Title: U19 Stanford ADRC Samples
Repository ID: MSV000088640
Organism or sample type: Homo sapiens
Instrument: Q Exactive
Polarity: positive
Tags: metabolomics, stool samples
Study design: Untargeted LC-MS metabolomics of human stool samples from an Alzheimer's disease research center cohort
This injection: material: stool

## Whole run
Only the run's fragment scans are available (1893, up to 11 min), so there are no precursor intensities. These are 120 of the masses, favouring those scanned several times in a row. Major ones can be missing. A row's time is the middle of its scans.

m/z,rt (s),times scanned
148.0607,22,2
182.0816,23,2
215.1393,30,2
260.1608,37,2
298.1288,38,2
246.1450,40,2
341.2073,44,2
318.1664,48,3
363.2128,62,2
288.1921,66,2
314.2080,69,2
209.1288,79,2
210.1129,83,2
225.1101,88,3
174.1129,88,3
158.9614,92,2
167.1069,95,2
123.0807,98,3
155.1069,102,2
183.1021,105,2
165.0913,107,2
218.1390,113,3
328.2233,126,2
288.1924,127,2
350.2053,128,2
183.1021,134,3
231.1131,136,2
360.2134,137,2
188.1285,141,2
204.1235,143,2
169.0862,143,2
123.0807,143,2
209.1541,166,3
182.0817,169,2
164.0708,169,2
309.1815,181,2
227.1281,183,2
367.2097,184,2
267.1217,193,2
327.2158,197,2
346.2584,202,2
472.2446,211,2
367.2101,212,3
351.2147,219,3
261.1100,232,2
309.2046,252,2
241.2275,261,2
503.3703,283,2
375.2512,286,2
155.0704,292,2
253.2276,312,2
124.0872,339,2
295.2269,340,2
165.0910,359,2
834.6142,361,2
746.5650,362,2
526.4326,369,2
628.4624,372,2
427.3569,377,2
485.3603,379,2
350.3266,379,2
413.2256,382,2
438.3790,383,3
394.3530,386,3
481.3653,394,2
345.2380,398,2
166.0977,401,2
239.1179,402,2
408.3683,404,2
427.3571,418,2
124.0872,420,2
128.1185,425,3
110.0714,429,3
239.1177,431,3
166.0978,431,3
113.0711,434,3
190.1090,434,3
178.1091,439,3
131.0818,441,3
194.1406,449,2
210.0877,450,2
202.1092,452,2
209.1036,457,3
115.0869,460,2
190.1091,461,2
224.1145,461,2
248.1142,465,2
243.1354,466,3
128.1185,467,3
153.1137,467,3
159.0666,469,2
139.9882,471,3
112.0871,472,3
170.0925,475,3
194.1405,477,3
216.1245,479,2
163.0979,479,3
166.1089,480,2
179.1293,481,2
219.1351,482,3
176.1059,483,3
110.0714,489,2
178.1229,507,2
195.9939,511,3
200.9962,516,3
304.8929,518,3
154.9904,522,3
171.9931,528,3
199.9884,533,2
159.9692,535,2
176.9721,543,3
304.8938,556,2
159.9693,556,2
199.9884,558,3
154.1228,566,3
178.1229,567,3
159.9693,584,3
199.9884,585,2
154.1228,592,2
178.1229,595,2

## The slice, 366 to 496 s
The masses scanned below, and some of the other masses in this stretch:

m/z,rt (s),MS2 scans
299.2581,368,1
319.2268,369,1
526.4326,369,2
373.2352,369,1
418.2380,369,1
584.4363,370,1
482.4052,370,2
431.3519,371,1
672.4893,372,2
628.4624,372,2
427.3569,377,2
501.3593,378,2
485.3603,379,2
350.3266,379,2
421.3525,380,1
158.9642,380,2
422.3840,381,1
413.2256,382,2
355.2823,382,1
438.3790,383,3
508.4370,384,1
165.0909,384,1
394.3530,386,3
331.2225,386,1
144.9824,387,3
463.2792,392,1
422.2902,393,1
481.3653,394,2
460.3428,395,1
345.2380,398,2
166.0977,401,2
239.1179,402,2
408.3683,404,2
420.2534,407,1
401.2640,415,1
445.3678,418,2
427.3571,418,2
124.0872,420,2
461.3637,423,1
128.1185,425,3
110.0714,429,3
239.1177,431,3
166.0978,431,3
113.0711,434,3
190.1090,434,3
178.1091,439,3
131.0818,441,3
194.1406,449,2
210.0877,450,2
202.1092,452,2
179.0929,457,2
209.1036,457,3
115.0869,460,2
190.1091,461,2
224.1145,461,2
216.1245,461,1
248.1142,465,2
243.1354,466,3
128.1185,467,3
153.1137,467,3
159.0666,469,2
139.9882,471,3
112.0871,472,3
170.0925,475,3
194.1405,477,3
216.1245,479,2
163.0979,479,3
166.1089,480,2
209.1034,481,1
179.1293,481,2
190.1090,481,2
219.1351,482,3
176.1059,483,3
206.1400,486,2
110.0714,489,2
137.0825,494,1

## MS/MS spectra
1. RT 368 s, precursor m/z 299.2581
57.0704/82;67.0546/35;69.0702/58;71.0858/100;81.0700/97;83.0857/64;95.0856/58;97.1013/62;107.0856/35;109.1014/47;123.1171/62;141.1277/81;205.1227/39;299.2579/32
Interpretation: The ion is C18H35O3+.
Assigned peaks: 57.0704: C4H9+; 67.0546: C5H7+; 69.0702: C5H9+; 71.0858: C5H11+; 81.0700: C6H9+; 83.0857: C6H11+; 95.0856: C7H11+; 97.1013: C7H13+; 107.0856: C8H11+; 109.1014: C8H13+; 123.1171: C9H15+; 141.1277: C9H17O+; 299.2579: C18H35O3+ (precursor)

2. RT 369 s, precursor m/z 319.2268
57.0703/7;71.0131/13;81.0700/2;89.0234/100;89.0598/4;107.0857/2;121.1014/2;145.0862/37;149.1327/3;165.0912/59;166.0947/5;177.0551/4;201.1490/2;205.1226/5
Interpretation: The ion is C20H31O3+. May be an in-source fragment.
Assigned peaks: 57.0703: C4H9+; 71.0131: C3H3O2+; 89.0234: C3H5O3+; 145.0862: C7H13O3+; 165.0912: C10H13O2+; 205.1226: C13H17O2+

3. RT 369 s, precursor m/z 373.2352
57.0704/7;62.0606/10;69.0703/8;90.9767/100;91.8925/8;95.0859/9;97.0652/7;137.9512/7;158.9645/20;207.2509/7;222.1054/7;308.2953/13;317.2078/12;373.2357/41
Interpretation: By mass alone: 97.0652 C6H9O+, 95.0859 C7H11+, 69.0703 C5H9+, 62.0606 C2H8NO+, 57.0704 C4H9+.

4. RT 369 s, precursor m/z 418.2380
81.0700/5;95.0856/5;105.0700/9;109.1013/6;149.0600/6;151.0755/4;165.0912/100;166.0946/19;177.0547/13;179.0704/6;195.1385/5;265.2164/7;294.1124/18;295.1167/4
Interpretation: Tentative formulas, best first: C27H32NO3+ 0.74; C19H36N3O5S+ 0.15. Top candidate: [M+H]+ of C27H31NO3. Assuming C27H32NO3+: fragment formulas: 294.1124 C18H16NO3+, 195.1385 C12H19O2+, 179.0704 C10H11O3+, 177.0547 C10H9O3+, 165.0912 C10H13O2+, 149.0600 C9H9O2+, 109.1013 C8H13+, 105.0700 C8H9+, 95.0856 C7H11+, 81.0700 C6H9+.

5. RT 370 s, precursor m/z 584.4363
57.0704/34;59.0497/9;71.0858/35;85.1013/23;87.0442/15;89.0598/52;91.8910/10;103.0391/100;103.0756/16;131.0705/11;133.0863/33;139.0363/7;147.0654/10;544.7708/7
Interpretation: Likely formula C29H58O10 ([M+NH4]+, ion C29H62NO10+).
Ranked candidates for C29H58O10 [M+NH4]+: CCCCCCCCCCCCCOCCOCCOCCOCCOCCOCCOCCOCC(=O)O 50%; something else 50%
Assigned peaks: 57.0704: C4H9+; 59.0497: C3H7O+; 71.0858: C5H11+; 85.1013: C6H13+; 87.0442: C4H7O2+; 89.0598: C4H9O2+; 103.0391: C4H7O3+; 103.0756: C5H11O2+; 131.0705: C6H11O3+; 133.0863: C6H13O3+; 147.0654: C6H11O4+

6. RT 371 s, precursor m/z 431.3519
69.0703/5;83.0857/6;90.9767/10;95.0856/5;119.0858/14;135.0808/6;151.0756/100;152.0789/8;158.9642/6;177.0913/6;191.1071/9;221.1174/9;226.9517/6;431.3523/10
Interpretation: The ion is C28H47O3+. Class: Prenol lipids.
Assigned peaks: 69.0703: C5H9+; 83.0857: C6H11+; 95.0856: C7H11+; 119.0858: C9H11+; 135.0808: C9H11O+; 151.0756: C9H11O2+; 177.0913: C11H13O2+; 191.1071: C12H15O2+; 221.1174: C13H17O3+; 431.3523: C28H47O3+ (precursor)

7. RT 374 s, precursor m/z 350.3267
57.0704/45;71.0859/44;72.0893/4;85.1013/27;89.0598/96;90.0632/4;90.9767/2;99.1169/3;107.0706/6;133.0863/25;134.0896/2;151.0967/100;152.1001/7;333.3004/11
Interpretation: [M+NH4]+ of C19H40O4; a weak lead is 2-[2-(2-tridecoxyethoxy)ethoxy]ethanol, CCCCCCCCCCCCCOCCOCCOCCO or something close to it.
Assigned peaks: 57.0704: C4H9+; 71.0859: C5H11+; 85.1013: C6H13+; 107.0706: C4H11O3+; 151.0967: C6H15O4+; 333.3004: C19H41O4+ (loss of NH3)

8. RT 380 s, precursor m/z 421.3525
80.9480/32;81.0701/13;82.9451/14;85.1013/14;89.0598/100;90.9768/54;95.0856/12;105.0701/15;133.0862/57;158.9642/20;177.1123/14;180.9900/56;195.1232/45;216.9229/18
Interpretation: Tentative composition C23H49O6+. This ion alone may not settle the call.
Assigned peaks: 81.0701: C6H9+; 85.1013: C6H13+; 95.0856: C7H11+; 105.0701: C8H9+; 195.1232: C8H19O5+

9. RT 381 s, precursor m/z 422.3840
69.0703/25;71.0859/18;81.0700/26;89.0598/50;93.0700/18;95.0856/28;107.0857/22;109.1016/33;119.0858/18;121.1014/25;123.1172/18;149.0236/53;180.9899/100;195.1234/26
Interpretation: Tentative composition C23H52NO5+. This scan alone may not settle the call.
Assigned peaks: 69.0703: C5H9+; 71.0859: C5H11+; 81.0700: C6H9+; 93.0700: C7H9+; 95.0856: C7H11+; 107.0857: C8H11+; 109.1016: C8H13+; 119.0858: C9H11+; 121.1014: C9H13+; 123.1172: C9H15+; 195.1234: C8H19O5+

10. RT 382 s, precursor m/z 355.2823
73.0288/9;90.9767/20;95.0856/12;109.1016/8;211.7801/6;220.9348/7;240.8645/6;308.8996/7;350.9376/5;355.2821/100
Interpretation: Comes out with scan 7, and the two masses fit one molecule, C19H40O4, as [M+NH4]+ there and [M+Na]+ here. So this ion is probably C19H40NaO4+.

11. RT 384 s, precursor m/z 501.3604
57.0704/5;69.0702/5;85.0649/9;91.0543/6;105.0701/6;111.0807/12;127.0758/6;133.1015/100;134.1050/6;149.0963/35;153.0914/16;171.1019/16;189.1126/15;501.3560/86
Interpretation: By mass alone: 171.1019 C9H15O3+, 149.0963 C10H13O+, 133.1015 C10H13+, 127.0758 C7H11O2+, 111.0807 C7H11O+, 105.0701 C8H9+, 91.0543 C7H7+, 85.0649 C5H9O+. Tentative formulas, best first: C28H53O5S+ 0.21.

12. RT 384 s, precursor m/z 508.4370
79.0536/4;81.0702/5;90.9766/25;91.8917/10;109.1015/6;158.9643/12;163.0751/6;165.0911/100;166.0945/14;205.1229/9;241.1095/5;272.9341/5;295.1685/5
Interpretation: The ion is C31H58NO4+. This scan alone may not settle the call.
Assigned peaks: 81.0702: C6H9+; 109.1015: C8H13+; 163.0751: C10H11O2+; 165.0911: C10H13O2+; 205.1229: C13H17O2+

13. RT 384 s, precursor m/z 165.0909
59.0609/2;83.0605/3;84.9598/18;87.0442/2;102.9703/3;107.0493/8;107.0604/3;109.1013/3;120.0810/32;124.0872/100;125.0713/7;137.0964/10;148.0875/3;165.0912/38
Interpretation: By mass alone: 137.0964 C9H13O+, 125.0713 C6H9N2O+, 124.0872 C6H10N3+, 120.0810 C8H10N+, 107.0493 C7H7O+.

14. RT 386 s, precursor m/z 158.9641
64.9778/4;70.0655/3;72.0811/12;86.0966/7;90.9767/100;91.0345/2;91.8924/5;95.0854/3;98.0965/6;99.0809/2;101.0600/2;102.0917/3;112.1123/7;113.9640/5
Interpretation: No confident match or formula.

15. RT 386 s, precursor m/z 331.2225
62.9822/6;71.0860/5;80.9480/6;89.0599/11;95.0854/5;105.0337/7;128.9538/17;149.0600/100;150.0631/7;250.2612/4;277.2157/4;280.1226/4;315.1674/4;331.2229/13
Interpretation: By mass alone: 89.0599 C4H9O2+, 71.0860 C5H11+. Tentative formulas, best first: C16H31N2O5+ 0.13.

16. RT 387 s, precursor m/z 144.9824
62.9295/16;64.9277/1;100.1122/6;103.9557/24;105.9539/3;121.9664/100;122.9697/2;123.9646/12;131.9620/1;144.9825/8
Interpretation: Likely inorganic or metal-containing ion.

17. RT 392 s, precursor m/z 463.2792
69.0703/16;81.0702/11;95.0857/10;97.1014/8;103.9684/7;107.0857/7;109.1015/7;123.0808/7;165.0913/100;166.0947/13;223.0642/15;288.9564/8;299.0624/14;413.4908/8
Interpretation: By mass alone: 123.0808 C8H11O+, 109.1015 C8H13+, 107.0857 C8H11+, 97.1014 C7H13+, 95.0857 C7H11+, 81.0702 C6H9+, 69.0703 C5H9+.

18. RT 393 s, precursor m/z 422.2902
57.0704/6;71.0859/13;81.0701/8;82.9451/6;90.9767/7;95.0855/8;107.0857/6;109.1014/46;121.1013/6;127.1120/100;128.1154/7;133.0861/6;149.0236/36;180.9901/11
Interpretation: The ion is C24H40NO5+.
Ranked candidates for C24H36O5 [M+NH4]+: CCCCC(CC)COC(=O)c1ccccc1C(=O)OCC(CC)CCC(C)=O (in silico) 11%; something else 89%
Assigned peaks: 57.0704: C4H9+; 71.0859: C5H11+; 81.0701: C6H9+; 95.0855: C7H11+; 107.0857: C8H11+; 109.1014: C8H13+; 121.1013: C9H13+; 127.1120: C8H15O+; 149.0236: C8H5O3+

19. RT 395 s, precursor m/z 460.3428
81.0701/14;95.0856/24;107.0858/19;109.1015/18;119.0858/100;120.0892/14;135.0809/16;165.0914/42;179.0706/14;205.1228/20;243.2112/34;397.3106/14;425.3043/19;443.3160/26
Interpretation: The ion is C28H46NO4+.
Assigned peaks: 81.0701: C6H9+; 95.0856: C7H11+; 107.0858: C8H11+; 109.1015: C8H13+; 119.0858: C9H11+; 135.0809: C9H11O+; 165.0914: C10H13O2+; 179.0706: C10H11O3+; 205.1228: C13H17O2+; 243.2112: C18H27+; 397.3106: C27H41O2+ (loss of CH5NO2); 425.3043: C28H41O3+ (loss of H2O + NH3); 443.3160: C28H43O4+ (loss of NH3)

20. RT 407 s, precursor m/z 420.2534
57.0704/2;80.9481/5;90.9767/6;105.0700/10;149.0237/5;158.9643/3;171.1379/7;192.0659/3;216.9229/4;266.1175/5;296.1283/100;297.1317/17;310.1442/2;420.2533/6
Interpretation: Likely formula C27H33NO3 ([M+H]+, ion C27H34NO3+).
Ranked candidates for C27H33NO3 [M+H]+: Isohericerin, COc1cc2c(c(O)c1CC=C(C)CCC=C(C)C)CN(CCc1ccccc1)C2=O 44%; Hericerin, COc1cc2c(c(O)c1CC=C(C)CCC=C(C)C)C(=O)N(CCc1ccccc1)C2 19%; something else 37%
Assigned peaks: 105.0700: C8H9+; 149.0237: C8H5O3+; 171.1379: C10H19O2+; 266.1175: C17H16NO2+; 296.1283: C18H18NO3+; 420.2533: C27H34NO3+ (precursor)

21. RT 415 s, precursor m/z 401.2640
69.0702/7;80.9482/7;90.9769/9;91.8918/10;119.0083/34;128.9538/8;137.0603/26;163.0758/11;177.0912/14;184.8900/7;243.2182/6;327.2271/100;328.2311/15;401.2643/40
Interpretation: By mass alone: 137.0603 C8H9O2+, 69.0702 C5H9+. Tentative formulas, best first: C20H37N2O6+ 0.13.

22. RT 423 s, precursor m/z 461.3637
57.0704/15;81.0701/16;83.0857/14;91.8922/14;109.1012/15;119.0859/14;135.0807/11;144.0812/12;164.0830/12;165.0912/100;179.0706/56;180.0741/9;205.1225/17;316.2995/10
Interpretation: The ion is C29H49O4+.
Assigned peaks: 57.0704: C4H9+; 81.0701: C6H9+; 83.0857: C6H11+; 109.1012: C8H13+; 119.0859: C9H11+; 135.0807: C9H11O+; 164.0830: C10H12O2+•; 165.0912: C10H13O2+; 179.0706: C10H11O3+; 205.1225: C13H17O2+

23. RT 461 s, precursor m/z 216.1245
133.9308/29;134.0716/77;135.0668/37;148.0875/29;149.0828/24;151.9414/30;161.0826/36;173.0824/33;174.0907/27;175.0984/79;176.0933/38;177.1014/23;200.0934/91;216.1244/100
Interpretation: The ion is C11H14N5+. This ion alone may not settle the call.
Assigned peaks: 134.0716: C7H8N3+ (loss of C4H6N2); 135.0668: C6H7N4+ (loss of C5H7N); 148.0875: C8H10N3+ (loss of C3H4N2); 149.0828: C7H9N4+ (loss of C4H5N); 161.0826: C8H9N4+ (loss of C3H5N); 173.0824: C9H9N4+ (loss of C2H5N); 174.0907: C9H10N4+•; 175.0984: C9H11N4+ (loss of C2H3N); 176.0933: C8H10N5+ (loss of C3H4); 200.0934: C10H10N5+ (loss of CH4); 216.1244: C11H14N5+ (precursor)

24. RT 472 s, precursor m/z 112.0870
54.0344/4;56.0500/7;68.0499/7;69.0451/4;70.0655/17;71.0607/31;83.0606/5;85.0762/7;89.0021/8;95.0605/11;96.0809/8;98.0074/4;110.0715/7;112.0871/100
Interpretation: The ion is C5H10N3+. This scan alone may not settle the call.
Assigned peaks: 54.0344: C3H4N+ (loss of C2H6N2); 56.0500: C3H6N+ (loss of C2H4N2); 68.0499: C4H6N+ (loss of CH4N2); 69.0451: C3H5N2+ (loss of C2H5N); 70.0655: C4H8N+ (loss of CH2N2); 71.0607: C3H7N2+ (loss of C2H3N); 83.0606: C4H7N2+ (loss of CH3N); 85.0762: C4H9N2+ (loss of HCN); 95.0605: C5H7N2+ (loss of NH3); 112.0871: C5H10N3+ (precursor)

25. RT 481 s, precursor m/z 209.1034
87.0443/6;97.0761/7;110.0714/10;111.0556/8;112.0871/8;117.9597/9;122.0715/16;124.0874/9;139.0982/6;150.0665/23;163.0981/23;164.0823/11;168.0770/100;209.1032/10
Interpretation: Tentative composition C9H13N4O2+.
Assigned peaks: 87.0443: C4H7O2+; 97.0761: C5H9N2+; 110.0714: C5H8N3+ (loss of C4H5NO2); 111.0556: C5H7N2O+ (loss of C4H6N2O); 112.0871: C5H10N3+ (loss of C4H3NO2); 122.0715: C6H8N3+ (loss of C3H5NO2); 124.0874: C6H10N3+ (loss of C3H3NO2); 139.0982: C6H11N4+ (loss of C3H2O2); 150.0665: C7H8N3O+ (loss of C2H5NO); 163.0981: C8H11N4+ (loss of CH2O2); 164.0823: C8H10N3O+ (loss of CH3NO); 168.0770: C7H10N3O2+ (loss of C2H3N); 209.1032: C9H13N4O2+ (precursor)

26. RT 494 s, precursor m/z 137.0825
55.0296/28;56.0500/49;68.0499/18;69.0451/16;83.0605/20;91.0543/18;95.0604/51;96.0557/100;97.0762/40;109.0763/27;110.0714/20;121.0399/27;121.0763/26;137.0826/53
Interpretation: Mass differences fit HCN to 110.0714. Tentative formulas, best first: C6H9N4+ 0.86. Top candidate: [M+H]+ of C6H8N4. Assuming C6H9N4+: fragment formulas: 110.0714 C5H8N3+, 97.0762 C5H9N2+, 96.0557 C4H6N3+, 95.0604 C5H7N2+, 83.0605 C4H7N2+, 69.0451 C3H5N2+, 68.0499 C4H6N+, 56.0500 C3H6N+, 55.0296 C2H3N2+.

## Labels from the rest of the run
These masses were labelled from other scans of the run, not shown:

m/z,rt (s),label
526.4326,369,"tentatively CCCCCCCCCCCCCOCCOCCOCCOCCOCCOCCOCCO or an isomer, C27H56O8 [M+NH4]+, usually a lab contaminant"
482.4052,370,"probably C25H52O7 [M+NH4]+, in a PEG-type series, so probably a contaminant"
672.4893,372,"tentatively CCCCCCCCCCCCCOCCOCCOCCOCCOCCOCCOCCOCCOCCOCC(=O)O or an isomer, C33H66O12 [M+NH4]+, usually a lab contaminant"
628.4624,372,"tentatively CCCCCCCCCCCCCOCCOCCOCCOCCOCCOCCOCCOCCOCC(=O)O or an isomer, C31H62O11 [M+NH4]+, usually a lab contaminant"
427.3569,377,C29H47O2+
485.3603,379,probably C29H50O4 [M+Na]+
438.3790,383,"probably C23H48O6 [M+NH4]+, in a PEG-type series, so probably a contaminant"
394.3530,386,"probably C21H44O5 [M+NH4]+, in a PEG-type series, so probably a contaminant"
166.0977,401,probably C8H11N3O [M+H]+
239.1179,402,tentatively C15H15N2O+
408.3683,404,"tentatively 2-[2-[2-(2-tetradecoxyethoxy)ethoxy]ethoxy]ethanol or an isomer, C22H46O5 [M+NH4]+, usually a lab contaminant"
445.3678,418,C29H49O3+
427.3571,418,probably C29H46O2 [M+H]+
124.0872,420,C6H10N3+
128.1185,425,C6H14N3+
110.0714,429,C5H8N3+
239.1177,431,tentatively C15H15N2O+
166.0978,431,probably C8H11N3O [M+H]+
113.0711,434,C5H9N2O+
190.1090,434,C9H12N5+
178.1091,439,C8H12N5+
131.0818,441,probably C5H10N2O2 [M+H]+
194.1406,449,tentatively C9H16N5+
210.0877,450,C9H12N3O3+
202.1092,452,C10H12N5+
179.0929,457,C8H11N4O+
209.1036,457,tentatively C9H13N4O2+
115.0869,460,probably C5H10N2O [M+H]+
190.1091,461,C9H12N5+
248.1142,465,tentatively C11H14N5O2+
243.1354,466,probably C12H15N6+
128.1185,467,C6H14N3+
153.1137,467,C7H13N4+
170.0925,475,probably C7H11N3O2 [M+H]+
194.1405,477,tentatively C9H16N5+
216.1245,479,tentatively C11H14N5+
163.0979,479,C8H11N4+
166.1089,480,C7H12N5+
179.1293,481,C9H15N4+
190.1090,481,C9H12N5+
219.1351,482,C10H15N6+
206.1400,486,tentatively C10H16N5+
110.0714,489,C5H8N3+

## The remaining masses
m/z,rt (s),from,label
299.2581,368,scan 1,C18H35O3+
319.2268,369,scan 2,C20H31O3+
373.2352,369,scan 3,not assigned
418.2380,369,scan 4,not assigned
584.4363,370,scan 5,"probably C29H58O10 [M+NH4]+, in a PEG-type series, so probably a contaminant"
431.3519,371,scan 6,C28H47O3+
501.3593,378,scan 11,not assigned
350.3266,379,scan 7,"tentatively 2-[2-(2-tridecoxyethoxy)ethoxy]ethanol or an isomer, C19H40O4 [M+NH4]+, usually a lab contaminant"
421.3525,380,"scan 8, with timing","probably [M+H]+ of the molecule that gives 438.3790 (C23H48O6), in a PEG-type series, so probably a contaminant"
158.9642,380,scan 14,not assigned
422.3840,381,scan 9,tentatively C23H52NO5+
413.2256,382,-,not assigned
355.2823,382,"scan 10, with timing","probably [M+Na]+ of the molecule that gives 350.3266 (tentatively 2-[2-(2-tridecoxyethoxy)ethoxy]ethanol or an isomer), usually a lab contaminant"
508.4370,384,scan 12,probably C31H58NO4+
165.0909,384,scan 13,not assigned
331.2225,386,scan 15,not assigned
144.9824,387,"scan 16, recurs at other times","probably an inorganic or metal-containing ion (perhaps background, or a peak's tail)"
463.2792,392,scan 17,not assigned
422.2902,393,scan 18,C24H40NO5+
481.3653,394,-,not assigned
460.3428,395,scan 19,C28H46NO4+
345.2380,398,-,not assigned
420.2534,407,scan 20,probably C27H33NO3 [M+H]+
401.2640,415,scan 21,not assigned
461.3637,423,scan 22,C29H49O4+
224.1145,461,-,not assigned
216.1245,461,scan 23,probably C11H14N5+
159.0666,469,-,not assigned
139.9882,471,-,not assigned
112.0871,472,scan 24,probably C5H10N3+
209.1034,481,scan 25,tentatively C9H13N4O2+
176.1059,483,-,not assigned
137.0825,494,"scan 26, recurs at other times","not assigned (perhaps background, or a peak's tail)"

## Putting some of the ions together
- At 379 s, 2 masses probably come from one molecule, tentatively 2-[2-(2-tridecoxyethoxy)ethoxy]ethanol or an isomer (C19H40O4), usually a lab contaminant: 350.3266 [M+NH4]+ and 355.2823 [M+Na]+.
- At 383 s, 2 masses probably come from one molecule, C23H48O6, in a PEG-type series, so probably a contaminant: 438.3790 [M+NH4]+ and 421.3525 [M+H]+.